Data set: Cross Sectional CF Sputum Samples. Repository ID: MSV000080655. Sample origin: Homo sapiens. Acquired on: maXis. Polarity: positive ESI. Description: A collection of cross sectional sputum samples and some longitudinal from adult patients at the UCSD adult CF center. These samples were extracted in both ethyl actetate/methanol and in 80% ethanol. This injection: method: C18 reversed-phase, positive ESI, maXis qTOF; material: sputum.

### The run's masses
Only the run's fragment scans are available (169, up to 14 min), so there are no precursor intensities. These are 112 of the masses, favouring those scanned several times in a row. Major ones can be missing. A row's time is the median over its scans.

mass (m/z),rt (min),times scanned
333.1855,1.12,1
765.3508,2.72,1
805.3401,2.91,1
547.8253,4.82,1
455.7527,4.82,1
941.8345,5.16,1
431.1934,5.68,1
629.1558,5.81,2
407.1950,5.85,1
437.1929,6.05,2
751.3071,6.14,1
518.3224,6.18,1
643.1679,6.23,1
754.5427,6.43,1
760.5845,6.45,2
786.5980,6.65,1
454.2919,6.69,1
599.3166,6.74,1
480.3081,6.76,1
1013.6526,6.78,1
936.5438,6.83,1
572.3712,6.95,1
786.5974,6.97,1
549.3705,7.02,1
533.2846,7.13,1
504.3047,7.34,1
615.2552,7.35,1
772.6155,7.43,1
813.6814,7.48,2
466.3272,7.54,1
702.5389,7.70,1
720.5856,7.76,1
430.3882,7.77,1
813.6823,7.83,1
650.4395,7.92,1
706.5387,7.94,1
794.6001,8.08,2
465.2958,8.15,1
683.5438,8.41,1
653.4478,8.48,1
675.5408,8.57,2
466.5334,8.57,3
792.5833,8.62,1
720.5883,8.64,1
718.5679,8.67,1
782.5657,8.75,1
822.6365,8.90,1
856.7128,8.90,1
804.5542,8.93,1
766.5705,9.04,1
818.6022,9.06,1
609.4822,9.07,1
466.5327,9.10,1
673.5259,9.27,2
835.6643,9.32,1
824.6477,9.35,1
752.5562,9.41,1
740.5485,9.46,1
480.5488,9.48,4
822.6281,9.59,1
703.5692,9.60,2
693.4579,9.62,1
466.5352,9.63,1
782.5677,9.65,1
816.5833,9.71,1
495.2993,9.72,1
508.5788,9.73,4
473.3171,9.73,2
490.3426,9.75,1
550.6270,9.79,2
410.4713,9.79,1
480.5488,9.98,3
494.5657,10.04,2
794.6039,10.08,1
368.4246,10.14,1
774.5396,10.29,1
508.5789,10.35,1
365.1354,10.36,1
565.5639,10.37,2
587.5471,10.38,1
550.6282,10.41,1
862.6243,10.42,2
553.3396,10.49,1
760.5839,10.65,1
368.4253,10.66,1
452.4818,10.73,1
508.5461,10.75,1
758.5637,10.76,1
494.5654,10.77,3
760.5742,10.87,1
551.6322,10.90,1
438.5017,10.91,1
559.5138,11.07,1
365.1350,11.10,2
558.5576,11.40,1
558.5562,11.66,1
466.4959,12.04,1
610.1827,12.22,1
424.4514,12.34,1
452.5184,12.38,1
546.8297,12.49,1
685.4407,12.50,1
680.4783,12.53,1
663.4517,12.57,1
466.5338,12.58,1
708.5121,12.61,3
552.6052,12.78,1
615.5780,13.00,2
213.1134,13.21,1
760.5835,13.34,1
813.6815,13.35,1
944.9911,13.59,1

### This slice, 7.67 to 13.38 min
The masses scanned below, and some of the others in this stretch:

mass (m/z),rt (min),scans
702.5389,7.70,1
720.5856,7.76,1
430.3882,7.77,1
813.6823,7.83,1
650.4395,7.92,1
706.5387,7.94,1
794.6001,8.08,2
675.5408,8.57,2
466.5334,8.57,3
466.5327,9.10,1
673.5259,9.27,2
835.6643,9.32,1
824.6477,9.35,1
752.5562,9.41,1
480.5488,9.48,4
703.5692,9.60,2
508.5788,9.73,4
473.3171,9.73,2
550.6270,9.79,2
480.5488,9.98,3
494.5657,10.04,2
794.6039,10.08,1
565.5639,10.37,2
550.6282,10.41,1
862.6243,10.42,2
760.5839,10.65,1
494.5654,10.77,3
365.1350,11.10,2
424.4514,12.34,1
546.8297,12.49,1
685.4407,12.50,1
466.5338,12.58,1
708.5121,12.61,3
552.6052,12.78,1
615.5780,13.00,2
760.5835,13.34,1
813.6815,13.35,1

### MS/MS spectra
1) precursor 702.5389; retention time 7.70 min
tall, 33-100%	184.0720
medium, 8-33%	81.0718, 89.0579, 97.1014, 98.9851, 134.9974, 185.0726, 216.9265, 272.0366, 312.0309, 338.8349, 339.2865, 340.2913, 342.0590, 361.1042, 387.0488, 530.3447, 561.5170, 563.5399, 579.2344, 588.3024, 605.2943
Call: Tentative composition C39H77NO7P+. This scan alone may not settle the call.

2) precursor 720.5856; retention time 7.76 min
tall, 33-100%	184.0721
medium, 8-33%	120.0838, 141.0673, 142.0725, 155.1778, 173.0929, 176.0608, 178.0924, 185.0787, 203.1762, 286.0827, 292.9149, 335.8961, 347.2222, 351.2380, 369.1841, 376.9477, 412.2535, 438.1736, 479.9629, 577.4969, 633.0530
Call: Level 3: PC O-32:0 | C40H82NO7P | [M+H]+. Only the total of carbons and double bonds is known.
Peak formulas, by exact mass: 141.0673: C4H14O3P+ | 347.2222: C21H31O4+ | 577.4969: C33H70O5P+

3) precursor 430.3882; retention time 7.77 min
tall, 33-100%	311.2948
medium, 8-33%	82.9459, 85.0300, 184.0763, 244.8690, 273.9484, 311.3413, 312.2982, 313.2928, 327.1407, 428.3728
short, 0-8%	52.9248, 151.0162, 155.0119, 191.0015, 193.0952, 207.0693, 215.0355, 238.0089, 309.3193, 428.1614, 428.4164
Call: Tentative composition C25H52NO4+.
Peak formulas, by exact mass: 311.2948: C20H39O2+

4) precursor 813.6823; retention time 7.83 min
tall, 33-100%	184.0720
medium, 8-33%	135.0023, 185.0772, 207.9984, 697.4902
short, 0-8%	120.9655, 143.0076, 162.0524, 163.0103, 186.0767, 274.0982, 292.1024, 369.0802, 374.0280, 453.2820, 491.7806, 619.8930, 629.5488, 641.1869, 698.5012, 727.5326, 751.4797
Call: Lipid: SM 42:2;O2 (C47H93N2O6P, [M+H]+). Only the total of carbons and double bonds is known.

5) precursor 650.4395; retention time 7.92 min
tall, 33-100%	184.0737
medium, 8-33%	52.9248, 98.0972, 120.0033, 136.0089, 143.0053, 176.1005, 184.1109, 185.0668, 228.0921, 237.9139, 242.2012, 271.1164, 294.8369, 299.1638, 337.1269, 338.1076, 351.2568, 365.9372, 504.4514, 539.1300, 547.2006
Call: Likely the lipid PC 25:1;O (C33H64NO9P, [M+H]+).

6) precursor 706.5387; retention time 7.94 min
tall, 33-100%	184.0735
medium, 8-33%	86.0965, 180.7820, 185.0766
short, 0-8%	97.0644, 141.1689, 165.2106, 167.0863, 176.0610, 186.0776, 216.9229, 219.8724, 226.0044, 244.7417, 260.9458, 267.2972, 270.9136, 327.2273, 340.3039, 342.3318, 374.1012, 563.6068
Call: Lipid: PC 30:0 (C38H76NO8P, [M+H]+).
Peak formulas, by exact mass: 86.0965: C5H12N+ | 97.0644: C6H9O+ | 167.0863: C13H11+ | 327.2273: C15H36O5P+

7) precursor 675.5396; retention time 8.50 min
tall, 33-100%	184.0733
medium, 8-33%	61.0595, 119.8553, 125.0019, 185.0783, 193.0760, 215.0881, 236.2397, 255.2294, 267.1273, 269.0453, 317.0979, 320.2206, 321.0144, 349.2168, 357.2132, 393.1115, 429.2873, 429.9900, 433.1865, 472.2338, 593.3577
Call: Fragments are those of a sphingomyelin. Mass fits SM 32:1;O2, C37H75N2O6P, as [M+H]+.
Peak formulas, by exact mass: 320.2206: C19H30NO3+ | 357.2132: C14H34N2O6P+

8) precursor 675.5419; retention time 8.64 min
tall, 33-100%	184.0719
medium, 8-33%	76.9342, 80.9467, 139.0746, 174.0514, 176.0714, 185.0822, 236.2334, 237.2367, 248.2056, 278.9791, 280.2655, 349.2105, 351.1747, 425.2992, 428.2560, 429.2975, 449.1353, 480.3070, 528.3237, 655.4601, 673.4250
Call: Level 3: SM 32:1;O2 | C37H75N2O6P | [M+H]+.
Peak formulas, by exact mass: 139.0746: C8H11O2+ | 174.0514: C3H13NO5P+ | 176.0714: C10H10NO2+

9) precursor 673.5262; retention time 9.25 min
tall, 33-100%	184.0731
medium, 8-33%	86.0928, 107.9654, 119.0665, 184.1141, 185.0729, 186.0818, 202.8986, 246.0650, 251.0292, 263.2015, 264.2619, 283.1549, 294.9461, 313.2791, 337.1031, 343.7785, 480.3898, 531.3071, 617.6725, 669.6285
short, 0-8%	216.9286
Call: SM 32:2;O2, C37H73N2O6P, [M+H]+; sphingomyelin by its class-specific fragments. Only the total of carbons and double bonds is known.
Peak formulas, by exact mass: 263.2015: C17H27O2+

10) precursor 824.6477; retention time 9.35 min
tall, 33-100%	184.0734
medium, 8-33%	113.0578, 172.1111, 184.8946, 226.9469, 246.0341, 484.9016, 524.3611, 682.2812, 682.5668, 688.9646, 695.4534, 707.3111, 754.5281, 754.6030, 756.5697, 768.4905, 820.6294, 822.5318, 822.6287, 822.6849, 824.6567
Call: Level 3: PC O-40:4 | C48H90NO7P | [M+H]+.
Peak formulas, by exact mass: 172.1111: C12H14N+ | 754.6030: C48H83O4P+• | 824.6567: C48H91NO7P+ (precursor)

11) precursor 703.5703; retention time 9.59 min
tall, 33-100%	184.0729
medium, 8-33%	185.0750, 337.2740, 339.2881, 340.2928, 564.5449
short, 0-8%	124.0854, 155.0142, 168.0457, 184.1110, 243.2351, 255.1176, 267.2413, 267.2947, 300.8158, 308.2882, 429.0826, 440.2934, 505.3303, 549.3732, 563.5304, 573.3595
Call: SM 34:1;O2, C39H79N2O6P, [M+H]+; sphingomyelin by its class-specific fragments.
Peak formulas, by exact mass: 184.1110: C13H14N+ | 267.2413: C16H31N2O+ | 337.2740: C21H37O3+ | 339.2881: C21H39O3+

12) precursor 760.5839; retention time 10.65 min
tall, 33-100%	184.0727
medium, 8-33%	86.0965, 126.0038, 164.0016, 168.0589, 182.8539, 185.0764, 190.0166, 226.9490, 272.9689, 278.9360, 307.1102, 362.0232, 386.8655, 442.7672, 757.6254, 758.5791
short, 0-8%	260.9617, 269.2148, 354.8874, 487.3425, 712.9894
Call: Level 3: PC 34:1 | C42H82NO8P | [M+H]+.
Peak formulas, by exact mass: 86.0965: C5H12N+

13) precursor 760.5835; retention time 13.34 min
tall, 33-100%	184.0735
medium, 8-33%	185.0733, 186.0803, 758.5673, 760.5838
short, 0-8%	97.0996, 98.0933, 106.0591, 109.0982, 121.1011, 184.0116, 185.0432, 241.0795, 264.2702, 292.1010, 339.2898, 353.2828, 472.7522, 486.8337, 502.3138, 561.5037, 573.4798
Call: [M+H]+ of PC 34:1, C42H82NO8P (rule-based lipid annotation).
Peak formulas, by exact mass: 121.1011: C9H13+ | 185.0432: C8H9O5+ | 264.2702: C18H34N+ | 339.2898: C21H39O3+ | 760.5838: C42H83NO8P+ (precursor)

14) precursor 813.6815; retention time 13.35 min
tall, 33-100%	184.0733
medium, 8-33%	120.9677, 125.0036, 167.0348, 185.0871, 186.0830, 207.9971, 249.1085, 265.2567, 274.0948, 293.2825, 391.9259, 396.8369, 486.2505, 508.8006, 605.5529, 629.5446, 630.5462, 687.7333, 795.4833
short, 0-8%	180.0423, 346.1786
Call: sphingomyelin; SM 42:2;O2; C47H93N2O6P; [M+H]+.
Peak formulas, by exact mass: 120.9677: C2H2O4P+ | 180.0423: C5H11NO4P+ | 293.2825: C20H37O+

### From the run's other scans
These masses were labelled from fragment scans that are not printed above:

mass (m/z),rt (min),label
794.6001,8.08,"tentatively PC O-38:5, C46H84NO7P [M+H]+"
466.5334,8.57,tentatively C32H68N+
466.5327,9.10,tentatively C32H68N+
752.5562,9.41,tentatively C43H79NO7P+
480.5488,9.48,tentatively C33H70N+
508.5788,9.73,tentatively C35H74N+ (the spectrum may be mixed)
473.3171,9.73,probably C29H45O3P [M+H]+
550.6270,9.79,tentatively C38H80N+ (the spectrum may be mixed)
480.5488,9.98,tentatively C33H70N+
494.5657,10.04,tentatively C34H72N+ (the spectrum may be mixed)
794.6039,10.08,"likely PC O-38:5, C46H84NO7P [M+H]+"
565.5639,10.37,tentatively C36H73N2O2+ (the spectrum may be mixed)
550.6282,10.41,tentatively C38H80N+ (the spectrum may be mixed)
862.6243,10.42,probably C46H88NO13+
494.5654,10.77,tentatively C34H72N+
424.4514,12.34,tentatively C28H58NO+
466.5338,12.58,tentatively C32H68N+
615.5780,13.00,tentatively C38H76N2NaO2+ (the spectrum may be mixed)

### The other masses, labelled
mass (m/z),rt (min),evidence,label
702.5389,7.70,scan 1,tentatively C39H77NO7P+
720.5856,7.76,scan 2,"PC O-32:0, C40H82NO7P [M+H]+"
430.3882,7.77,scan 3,tentatively C25H52NO4+
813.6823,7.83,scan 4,"SM 42:2;O2, C47H93N2O6P [M+H]+"
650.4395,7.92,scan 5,"likely PC 25:1;O, C33H64NO9P [M+H]+"
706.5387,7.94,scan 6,"PC 30:0, C38H76NO8P [M+H]+"
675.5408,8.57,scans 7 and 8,"SM 32:1;O2, C37H75N2O6P [M+H]+"
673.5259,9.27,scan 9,"SM 32:2;O2, C37H73N2O6P [M+H]+"
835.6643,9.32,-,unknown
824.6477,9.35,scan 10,"PC O-40:4, C48H90NO7P [M+H]+"
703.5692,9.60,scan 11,"SM 34:1;O2, C39H79N2O6P [M+H]+"
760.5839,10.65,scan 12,"PC 34:1, C42H82NO8P [M+H]+"
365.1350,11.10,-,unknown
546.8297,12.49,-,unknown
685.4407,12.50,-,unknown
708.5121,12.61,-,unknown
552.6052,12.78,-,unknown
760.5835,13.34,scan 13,"PC 34:1, C42H82NO8P [M+H]+"
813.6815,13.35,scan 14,"SM 42:2;O2, C47H93N2O6P [M+H]+"